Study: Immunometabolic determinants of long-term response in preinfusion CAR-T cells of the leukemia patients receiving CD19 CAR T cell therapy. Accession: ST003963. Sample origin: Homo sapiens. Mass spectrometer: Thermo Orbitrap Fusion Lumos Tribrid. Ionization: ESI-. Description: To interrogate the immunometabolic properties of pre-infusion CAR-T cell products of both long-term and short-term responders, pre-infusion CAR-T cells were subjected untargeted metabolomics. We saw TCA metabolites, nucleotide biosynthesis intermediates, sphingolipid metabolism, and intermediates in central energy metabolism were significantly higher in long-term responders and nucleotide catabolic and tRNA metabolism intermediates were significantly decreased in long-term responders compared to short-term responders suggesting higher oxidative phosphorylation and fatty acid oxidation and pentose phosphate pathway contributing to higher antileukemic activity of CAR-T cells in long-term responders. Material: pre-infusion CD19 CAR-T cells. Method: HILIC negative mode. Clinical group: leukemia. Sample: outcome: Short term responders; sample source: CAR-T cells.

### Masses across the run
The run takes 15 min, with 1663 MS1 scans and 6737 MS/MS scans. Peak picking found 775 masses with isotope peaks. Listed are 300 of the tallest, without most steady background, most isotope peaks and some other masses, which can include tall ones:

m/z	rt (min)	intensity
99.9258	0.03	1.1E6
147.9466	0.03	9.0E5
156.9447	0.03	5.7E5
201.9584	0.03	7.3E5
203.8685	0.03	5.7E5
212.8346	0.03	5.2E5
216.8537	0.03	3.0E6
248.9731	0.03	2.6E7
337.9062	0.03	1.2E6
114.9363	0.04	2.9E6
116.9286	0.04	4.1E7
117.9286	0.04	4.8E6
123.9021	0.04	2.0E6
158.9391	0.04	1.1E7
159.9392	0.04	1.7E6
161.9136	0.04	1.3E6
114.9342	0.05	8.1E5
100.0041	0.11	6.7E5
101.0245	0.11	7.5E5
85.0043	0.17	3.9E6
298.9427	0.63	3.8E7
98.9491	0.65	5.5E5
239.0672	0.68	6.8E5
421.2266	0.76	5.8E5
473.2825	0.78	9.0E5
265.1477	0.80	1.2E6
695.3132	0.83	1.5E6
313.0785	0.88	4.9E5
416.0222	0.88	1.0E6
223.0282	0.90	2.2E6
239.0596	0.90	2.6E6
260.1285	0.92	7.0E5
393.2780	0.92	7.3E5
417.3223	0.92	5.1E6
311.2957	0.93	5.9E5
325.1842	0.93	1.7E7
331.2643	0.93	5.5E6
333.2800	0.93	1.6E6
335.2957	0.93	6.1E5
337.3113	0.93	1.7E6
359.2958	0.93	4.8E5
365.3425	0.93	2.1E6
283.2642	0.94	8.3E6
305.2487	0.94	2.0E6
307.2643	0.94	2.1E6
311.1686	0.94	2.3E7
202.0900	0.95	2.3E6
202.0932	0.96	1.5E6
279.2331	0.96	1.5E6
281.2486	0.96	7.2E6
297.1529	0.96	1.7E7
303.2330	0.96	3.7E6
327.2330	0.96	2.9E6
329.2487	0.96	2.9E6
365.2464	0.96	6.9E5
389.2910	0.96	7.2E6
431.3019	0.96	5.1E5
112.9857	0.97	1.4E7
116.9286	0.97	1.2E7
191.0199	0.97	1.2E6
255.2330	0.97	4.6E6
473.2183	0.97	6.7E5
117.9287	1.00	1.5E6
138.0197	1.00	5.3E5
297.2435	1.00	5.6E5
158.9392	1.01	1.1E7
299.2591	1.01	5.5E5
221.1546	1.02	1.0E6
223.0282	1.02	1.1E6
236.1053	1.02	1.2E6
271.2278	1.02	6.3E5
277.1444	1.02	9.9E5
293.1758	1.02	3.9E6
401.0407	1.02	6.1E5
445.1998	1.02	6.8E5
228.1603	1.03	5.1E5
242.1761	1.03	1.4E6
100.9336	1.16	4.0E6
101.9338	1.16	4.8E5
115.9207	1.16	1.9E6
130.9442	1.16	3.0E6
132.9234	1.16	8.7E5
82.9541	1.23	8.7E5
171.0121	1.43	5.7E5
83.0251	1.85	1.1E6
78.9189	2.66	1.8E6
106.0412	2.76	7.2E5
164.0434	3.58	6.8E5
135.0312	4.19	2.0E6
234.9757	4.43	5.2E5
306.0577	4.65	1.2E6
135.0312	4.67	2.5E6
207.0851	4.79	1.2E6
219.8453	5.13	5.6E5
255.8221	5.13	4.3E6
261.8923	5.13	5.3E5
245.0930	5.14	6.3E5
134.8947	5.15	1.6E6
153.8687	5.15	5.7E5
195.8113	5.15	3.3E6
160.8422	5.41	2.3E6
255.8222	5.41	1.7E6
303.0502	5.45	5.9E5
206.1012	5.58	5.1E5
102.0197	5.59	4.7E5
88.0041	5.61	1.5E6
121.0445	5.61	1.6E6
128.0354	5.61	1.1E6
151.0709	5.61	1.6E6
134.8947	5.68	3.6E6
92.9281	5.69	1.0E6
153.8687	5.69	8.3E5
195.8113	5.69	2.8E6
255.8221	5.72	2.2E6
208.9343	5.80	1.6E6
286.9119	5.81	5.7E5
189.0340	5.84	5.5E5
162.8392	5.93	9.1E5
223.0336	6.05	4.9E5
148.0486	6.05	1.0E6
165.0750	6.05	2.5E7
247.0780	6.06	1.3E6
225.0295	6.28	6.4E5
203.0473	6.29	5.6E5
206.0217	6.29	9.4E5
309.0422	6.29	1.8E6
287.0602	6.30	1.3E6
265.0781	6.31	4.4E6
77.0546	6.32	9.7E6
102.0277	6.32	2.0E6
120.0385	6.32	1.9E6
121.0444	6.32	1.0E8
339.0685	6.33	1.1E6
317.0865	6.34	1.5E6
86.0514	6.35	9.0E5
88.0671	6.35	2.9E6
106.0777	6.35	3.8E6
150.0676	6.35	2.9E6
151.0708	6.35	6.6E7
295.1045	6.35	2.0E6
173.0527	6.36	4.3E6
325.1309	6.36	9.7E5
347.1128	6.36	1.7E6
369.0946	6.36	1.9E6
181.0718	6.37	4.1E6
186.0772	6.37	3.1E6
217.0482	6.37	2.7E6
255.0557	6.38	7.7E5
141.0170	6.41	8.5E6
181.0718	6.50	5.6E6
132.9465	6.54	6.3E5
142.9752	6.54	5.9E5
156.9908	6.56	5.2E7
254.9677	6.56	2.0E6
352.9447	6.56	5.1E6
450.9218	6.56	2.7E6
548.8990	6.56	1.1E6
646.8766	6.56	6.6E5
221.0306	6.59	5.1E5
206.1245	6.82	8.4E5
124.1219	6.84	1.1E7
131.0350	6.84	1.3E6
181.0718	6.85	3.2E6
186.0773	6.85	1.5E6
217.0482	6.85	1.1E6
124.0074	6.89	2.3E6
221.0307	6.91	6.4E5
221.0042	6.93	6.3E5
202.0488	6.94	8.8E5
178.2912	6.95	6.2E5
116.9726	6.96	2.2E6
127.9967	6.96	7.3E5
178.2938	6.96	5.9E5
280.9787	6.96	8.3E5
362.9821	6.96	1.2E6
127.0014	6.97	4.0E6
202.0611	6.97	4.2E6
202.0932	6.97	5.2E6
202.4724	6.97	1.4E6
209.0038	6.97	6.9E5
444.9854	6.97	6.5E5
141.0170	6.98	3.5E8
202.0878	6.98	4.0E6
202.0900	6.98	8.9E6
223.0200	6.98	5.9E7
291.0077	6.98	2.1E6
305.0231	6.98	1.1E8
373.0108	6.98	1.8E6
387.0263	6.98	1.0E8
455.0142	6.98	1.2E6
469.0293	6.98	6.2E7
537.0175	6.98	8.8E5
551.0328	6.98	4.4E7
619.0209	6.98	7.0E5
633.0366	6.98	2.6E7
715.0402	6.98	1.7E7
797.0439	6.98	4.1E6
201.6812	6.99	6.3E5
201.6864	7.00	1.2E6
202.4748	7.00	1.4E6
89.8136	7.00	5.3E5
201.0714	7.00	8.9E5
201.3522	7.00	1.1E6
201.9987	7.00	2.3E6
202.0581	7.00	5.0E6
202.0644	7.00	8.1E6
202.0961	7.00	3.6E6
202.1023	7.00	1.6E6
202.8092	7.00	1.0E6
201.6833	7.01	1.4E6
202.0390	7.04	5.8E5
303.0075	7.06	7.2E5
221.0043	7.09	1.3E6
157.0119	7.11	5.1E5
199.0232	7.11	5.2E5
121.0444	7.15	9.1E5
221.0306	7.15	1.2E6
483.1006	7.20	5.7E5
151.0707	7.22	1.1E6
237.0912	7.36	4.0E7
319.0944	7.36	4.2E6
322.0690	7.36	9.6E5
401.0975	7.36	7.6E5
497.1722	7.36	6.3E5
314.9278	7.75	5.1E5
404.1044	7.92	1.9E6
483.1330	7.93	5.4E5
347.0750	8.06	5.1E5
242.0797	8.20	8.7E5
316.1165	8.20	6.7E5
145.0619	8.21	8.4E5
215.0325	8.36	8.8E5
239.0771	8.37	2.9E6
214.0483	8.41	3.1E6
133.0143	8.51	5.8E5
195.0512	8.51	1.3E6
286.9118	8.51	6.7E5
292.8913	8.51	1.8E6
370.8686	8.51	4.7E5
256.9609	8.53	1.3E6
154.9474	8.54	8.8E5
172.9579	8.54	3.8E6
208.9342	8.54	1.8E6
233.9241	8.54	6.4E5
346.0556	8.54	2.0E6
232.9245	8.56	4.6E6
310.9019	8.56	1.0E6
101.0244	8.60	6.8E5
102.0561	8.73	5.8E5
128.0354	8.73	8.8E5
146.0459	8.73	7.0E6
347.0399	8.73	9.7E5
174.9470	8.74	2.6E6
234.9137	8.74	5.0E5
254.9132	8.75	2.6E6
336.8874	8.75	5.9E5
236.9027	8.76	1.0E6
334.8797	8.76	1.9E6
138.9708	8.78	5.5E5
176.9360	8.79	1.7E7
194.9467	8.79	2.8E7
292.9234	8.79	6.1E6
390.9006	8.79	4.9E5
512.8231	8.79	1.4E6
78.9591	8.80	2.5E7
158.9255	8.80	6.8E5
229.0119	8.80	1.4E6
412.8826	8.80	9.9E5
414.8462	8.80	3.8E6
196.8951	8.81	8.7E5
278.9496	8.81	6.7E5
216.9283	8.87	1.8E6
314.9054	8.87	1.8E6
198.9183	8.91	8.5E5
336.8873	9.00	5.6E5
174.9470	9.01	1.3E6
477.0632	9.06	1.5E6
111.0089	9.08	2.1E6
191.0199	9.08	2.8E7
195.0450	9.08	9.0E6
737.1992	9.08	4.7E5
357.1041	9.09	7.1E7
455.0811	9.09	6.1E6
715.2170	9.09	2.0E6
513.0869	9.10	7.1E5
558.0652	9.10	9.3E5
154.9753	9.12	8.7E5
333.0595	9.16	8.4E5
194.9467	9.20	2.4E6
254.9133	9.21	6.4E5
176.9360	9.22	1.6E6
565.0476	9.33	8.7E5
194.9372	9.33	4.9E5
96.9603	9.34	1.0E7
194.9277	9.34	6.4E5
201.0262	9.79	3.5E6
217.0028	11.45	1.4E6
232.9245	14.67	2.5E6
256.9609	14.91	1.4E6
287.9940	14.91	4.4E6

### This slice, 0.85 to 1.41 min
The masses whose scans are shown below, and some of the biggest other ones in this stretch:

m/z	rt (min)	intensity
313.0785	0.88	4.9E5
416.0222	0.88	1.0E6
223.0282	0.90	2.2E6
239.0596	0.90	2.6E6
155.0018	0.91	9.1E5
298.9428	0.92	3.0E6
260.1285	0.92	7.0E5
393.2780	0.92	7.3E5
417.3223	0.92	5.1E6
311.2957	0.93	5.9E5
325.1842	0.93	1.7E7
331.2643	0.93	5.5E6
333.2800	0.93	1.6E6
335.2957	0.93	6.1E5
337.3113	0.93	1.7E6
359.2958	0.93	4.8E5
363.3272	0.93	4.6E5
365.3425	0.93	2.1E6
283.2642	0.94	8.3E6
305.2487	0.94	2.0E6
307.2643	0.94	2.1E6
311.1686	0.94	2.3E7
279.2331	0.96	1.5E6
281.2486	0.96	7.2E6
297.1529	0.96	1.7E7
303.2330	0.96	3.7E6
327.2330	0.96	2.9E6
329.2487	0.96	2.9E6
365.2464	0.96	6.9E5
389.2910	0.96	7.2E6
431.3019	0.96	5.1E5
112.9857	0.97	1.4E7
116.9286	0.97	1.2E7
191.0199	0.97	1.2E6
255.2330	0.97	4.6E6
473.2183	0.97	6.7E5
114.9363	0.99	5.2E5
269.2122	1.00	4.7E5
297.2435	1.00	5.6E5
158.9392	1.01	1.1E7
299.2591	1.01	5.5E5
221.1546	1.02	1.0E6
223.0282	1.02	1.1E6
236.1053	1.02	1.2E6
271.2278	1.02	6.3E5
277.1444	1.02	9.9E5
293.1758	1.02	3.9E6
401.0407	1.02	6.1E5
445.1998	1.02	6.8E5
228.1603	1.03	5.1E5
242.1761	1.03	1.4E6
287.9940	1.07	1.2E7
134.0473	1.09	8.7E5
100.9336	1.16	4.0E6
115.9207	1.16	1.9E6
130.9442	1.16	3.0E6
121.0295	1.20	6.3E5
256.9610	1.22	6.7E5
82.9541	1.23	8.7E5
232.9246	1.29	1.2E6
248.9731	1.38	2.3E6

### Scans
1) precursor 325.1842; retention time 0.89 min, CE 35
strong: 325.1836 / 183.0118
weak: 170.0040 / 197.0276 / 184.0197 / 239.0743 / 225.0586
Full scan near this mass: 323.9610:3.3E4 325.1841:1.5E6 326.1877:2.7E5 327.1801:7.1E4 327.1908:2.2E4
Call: Tentatively 4-dodecan-6-ylbenzenesulfonic acid, CCCCCCC(CCCCC)c1ccc(S(=O)(=O)O)cc1 or a related isomer (C18H30O3S, [M-H]-). Confidence 0.52. Class: Benzene and substituted derivatives.
Fragment ions:
325.1836 C18H29O3S- precursor
183.0118 C8H7O3S-

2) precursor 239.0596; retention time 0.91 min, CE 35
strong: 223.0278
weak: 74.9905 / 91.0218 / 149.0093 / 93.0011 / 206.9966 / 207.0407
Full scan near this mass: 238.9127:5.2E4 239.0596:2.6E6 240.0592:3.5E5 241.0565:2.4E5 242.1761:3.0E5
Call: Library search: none. Formula candidates: C8H15O6S-, score 0.65. Top candidate: [M-H]- of C8H16O6S. If C8H15O6S-: assigned product ions: 223.0278 C7H11O6S-, 149.0093 C4H5O6-, 93.0011 C2H5O2S-, 91.0218 C3H7OS-, 74.9905 C2H3OS-.

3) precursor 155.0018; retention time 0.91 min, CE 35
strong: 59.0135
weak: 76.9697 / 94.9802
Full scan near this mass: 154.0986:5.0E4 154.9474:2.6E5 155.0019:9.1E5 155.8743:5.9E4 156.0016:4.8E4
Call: Ion formula probably C3H7O5S-. The call may need more than this one scan. Confidence 0.84.
Fragment ions:
59.0135 C2H3O2-
Ranked candidates for C3H8O5S [M-H]-:
LLQ, O=S(=O)(O)CC(O)CO: 45%
2,2-dihydroxypropane-1-sulfonic acid, CC(O)(O)CS(=O)(=O)O: 3%
not listed: 52%

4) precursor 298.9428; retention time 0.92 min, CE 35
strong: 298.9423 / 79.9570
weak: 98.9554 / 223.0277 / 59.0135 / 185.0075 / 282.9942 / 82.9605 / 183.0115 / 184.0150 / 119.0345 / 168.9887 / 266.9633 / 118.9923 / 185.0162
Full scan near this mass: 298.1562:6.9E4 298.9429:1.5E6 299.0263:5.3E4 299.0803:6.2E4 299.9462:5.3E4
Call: Reads as inorganic or metal-containing ion. A better scan would help confirm this. Confidence 0.78.

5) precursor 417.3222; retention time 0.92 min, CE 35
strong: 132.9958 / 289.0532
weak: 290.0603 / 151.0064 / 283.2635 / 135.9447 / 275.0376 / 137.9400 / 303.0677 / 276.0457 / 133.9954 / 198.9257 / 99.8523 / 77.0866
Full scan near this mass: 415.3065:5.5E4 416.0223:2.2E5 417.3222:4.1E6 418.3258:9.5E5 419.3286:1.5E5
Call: Ion formula probably C23H45O6-. A better scan would help confirm this.

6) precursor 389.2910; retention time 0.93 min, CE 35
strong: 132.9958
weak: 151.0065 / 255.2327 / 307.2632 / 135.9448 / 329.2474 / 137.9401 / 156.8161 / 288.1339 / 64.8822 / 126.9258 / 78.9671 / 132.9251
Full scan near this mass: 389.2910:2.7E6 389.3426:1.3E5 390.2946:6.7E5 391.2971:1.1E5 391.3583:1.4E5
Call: Ion formula probably C21H41O6-. A better scan would help confirm this.

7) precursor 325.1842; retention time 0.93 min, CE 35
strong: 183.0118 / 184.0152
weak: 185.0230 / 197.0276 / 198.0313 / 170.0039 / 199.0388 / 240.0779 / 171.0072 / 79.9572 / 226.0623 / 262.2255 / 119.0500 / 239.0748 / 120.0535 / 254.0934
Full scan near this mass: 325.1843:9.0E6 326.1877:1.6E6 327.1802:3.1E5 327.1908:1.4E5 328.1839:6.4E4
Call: C18H29O3S-; most likely C18H30O3S as [M-H]-. No structure assigned. Confidence 0.92. Class: Benzene and substituted derivatives. A better scan would help confirm this.
Fragment ions:
197.0276 C9H9O3S-
183.0118 C8H7O3S-
Ranked candidates for C18H30O3S [M-H]-:
4-dodecan-3-ylbenzenesulfonic acid, CCCCCCCCCC(CC)c1ccc(S(=O)(=O)O)cc1: 7%
Dodecylbenzenesulfonic acid, CCCCCCCCCCCCc1ccc(S(=O)(=O)O)cc1: 6%
4-dodecan-2-ylbenzenesulfonic acid, CCCCCCCCCCC(C)c1ccc(S(=O)(=O)O)cc1: 5%
not listed: 82%

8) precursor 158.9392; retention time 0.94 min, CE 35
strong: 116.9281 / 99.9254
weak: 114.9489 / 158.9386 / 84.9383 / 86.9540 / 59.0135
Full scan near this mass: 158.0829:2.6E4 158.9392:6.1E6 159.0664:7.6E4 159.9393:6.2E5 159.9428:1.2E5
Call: Reads as inorganic or metal-containing ion. Confidence 0.80.

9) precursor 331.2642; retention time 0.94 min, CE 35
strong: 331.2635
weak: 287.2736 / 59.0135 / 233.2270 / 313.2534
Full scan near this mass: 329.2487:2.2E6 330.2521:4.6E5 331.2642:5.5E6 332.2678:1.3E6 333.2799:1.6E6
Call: C22H35O2-; most likely C22H36O2 as [M-H]-. No structure assigned. Confidence 1.00. Class: Fatty Acyls.
Fragment ions:
331.2635 C22H35O2- precursor
313.2534 C22H33O-
287.2736 C21H35-
233.2270 C17H29-
59.0135 C2H3O2-

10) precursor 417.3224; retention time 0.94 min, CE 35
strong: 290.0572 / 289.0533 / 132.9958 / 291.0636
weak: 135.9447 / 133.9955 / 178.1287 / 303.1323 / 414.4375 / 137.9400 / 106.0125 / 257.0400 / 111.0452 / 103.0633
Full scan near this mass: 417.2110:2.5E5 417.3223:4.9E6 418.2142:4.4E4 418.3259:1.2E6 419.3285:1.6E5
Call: Ion formula probably C23H45O6-. A better scan would help confirm this. Much of the strong signal is not assigned to this ion.

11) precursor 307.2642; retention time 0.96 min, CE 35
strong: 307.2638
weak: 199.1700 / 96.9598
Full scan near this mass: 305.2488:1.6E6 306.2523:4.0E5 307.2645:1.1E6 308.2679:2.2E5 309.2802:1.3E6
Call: C20H35O2-; most likely C20H36O2 as [M-H]-. No structure assigned. Confidence 0.91. Class: Fatty Acyls. A better scan would help confirm this.
Fragment ions:
307.2638 C20H35O2- precursor
199.1700 C12H23O2-

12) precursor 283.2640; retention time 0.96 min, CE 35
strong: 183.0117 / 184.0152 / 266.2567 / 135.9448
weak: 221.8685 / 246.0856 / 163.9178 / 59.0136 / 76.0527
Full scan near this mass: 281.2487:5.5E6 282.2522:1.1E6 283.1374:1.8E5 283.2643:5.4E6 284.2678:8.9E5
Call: Ion formula probably C18H35O2-. Much of the strong signal is not assigned to this ion.

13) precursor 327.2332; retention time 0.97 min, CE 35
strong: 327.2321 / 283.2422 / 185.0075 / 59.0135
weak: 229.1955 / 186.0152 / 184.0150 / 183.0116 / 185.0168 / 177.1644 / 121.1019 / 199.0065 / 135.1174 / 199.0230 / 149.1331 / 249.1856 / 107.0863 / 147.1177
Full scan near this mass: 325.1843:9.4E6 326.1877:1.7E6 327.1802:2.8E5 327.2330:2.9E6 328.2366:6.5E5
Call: C22H31O2-; most likely C22H32O2 as [M-H]-. No structure assigned. Confidence 0.96. Class: Fatty Acyls.
Fragment ions:
327.2321 C22H31O2- precursor
283.2422 C21H31-
249.1856 C16H25O2-
229.1955 C17H25-
177.1644 C13H21-
149.1331 C11H17-
147.1177 C11H15-
135.1174 C10H15-
121.1019 C9H13-
107.0863 C8H11-
59.0135 C2H3O2-

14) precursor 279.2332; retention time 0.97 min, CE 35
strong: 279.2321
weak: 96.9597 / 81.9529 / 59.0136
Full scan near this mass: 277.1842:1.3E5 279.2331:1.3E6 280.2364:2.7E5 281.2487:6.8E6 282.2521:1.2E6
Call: The ion is C18H31O2-.

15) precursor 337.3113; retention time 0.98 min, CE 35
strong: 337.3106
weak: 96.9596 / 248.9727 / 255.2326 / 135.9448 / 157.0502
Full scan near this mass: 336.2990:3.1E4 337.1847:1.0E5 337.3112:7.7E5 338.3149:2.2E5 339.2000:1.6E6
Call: C22H41O2-; most likely C22H42O2 as [M-H]-. No structure assigned.

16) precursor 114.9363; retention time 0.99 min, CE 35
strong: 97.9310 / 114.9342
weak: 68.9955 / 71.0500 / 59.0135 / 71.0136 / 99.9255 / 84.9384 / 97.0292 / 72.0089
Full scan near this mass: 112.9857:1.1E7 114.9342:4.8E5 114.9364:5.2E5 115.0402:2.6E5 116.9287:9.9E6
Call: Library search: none. No confident formula. The spectrum may be mixed.

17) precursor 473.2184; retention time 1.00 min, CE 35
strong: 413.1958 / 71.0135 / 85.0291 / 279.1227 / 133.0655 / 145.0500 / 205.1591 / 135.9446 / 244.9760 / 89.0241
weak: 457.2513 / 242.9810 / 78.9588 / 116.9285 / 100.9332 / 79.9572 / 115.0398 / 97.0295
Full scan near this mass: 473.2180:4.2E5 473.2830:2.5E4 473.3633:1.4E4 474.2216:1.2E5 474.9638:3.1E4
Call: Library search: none. No confident formula. Precursor loses C2H4O2 to 413.1958. By mass alone: 145.0500 C6H9O4-, 115.0398 C5H7O3-, 97.0295 C5H5O2-, 89.0241 C3H5O3-, 85.0291 C4H5O2-, 71.0135 C3H3O2-. Often a marker: 89.0241 (lactate); isomers are possible.

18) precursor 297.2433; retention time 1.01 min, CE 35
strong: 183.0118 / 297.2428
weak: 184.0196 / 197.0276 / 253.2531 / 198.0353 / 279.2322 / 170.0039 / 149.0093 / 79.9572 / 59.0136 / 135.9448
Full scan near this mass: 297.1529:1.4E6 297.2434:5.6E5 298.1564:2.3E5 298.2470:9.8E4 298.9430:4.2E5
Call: C18H33O3-; most likely C18H34O3 as [M-H]-. No structure assigned. The spectrum may be mixed.

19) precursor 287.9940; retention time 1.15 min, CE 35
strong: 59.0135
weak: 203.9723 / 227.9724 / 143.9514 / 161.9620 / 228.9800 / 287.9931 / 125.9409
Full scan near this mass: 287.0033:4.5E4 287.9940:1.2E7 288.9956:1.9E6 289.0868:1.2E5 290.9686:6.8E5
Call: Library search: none. No confident formula. Precursor loses C2H4O2 to 227.9724. By mass alone: 59.0135 C2H3O2-.

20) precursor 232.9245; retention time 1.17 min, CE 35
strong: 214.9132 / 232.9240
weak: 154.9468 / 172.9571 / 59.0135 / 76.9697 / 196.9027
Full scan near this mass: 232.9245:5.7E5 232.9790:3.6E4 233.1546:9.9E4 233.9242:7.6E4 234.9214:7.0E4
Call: Reads as inorganic or metal-containing ion. Confidence 0.80.

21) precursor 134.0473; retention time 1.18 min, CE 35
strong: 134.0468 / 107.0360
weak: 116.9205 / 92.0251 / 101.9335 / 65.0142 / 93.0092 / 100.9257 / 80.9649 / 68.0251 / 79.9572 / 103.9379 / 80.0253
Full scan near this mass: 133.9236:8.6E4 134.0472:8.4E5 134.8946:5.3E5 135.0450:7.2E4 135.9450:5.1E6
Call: Likely Adenine, Nc1nc[nH]c2ncnc1-2 or a close isomer (C5H5N5, [M-H]-). Confidence 0.73.
Fragment ions:
134.0468 C5H4N5- precursor
107.0360 C4H3N4-
92.0251 C4H2N3-
65.0142 C3HN2-
Ranked candidates for C5H5N5 [M-H]-:
Adenine, Nc1nc[nH]c2ncnc1-2: 45%
not listed: 55%

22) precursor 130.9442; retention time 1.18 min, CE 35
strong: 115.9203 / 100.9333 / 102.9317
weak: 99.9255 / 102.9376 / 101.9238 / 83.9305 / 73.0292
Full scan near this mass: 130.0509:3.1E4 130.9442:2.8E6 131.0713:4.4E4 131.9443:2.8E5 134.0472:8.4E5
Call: Reads as inorganic or metal-containing ion. Confidence 0.80.

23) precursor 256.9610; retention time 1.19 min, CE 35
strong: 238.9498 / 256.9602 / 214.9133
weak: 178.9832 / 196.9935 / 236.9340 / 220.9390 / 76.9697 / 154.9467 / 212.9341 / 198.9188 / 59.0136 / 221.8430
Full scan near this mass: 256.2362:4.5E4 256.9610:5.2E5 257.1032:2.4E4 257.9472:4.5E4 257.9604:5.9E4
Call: Reads as inorganic or metal-containing ion. Confidence 0.80.

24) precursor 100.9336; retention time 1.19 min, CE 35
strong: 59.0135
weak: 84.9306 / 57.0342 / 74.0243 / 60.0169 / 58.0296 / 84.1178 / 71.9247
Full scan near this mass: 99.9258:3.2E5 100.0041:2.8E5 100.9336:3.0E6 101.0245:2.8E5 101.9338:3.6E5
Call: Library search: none. No confident formula.

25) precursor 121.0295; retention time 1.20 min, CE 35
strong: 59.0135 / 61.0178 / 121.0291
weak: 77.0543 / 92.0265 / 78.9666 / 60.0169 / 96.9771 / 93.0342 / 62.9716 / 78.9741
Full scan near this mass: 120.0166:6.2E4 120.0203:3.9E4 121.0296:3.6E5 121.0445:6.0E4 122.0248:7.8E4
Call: C7H5O2-; most likely C7H6O2 as [M-H]-. No structure assigned.

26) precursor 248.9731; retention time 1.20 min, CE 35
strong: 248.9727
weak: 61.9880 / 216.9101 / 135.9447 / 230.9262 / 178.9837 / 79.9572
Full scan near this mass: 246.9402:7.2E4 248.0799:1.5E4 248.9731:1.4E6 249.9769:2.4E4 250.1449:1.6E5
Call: Reads as inorganic or metal-containing ion. Confidence 0.65.

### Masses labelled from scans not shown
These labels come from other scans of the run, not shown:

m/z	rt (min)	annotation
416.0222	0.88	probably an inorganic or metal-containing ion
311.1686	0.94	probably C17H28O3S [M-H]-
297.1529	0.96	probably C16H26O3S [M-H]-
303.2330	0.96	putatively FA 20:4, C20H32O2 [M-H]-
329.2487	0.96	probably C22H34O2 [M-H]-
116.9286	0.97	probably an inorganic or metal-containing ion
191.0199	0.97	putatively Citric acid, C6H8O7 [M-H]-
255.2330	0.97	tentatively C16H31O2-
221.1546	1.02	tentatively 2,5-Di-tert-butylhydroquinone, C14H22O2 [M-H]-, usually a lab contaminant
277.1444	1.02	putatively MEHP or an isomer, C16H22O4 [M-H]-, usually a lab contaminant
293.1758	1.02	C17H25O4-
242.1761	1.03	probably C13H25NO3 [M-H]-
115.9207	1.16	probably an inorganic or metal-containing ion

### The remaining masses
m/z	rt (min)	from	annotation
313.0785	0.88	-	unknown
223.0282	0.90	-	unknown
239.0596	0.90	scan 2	unknown
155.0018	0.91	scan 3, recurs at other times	tentatively C3H7O5S- (perhaps background, or a peak's tail)
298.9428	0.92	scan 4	probably an inorganic or metal-containing ion
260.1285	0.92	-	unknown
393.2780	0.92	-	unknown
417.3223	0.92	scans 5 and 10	tentatively C23H45O6-
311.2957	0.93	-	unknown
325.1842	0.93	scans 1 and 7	tentatively 4-dodecan-6-ylbenzenesulfonic acid or an isomer, C18H30O3S [M-H]-, usually a lab contaminant
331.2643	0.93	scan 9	probably C22H36O2 [M-H]-
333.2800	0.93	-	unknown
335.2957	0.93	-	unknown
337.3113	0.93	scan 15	probably C22H42O2 [M-H]-
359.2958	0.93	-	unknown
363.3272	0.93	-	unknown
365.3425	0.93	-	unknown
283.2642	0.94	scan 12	tentatively C18H35O2- (the spectrum may be mixed)
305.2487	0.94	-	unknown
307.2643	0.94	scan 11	probably C20H36O2 [M-H]-
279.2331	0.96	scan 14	probably C18H31O2-
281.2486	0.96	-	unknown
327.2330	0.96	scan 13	probably C22H32O2 [M-H]-
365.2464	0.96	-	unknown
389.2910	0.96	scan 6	tentatively C21H41O6-
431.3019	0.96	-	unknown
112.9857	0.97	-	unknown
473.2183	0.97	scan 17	unknown
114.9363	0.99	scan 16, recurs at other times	unknown (perhaps background, or a peak's tail)
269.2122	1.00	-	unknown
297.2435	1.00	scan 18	probably C18H34O3 [M-H]- (the spectrum may be mixed)
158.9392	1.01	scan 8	probably an inorganic or metal-containing ion
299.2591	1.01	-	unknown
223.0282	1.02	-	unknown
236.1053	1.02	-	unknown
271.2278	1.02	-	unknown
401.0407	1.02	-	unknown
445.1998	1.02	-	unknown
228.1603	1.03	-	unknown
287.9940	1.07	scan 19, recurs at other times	unknown (perhaps background, or a peak's tail)
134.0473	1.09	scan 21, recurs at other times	likely Adenine or an isomer, C5H5N5 [M-H]- (perhaps background, or a peak's tail)
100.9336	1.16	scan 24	unknown
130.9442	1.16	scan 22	probably an inorganic or metal-containing ion
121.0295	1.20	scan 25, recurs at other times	probably C7H6O2 [M-H]- (perhaps background, or a peak's tail)
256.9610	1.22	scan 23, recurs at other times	probably an inorganic or metal-containing ion (perhaps background, or a peak's tail)
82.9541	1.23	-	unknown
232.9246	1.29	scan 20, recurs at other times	probably an inorganic or metal-containing ion (perhaps background, or a peak's tail)
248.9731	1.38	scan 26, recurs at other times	probably an inorganic or metal-containing ion (perhaps background, or a peak's tail)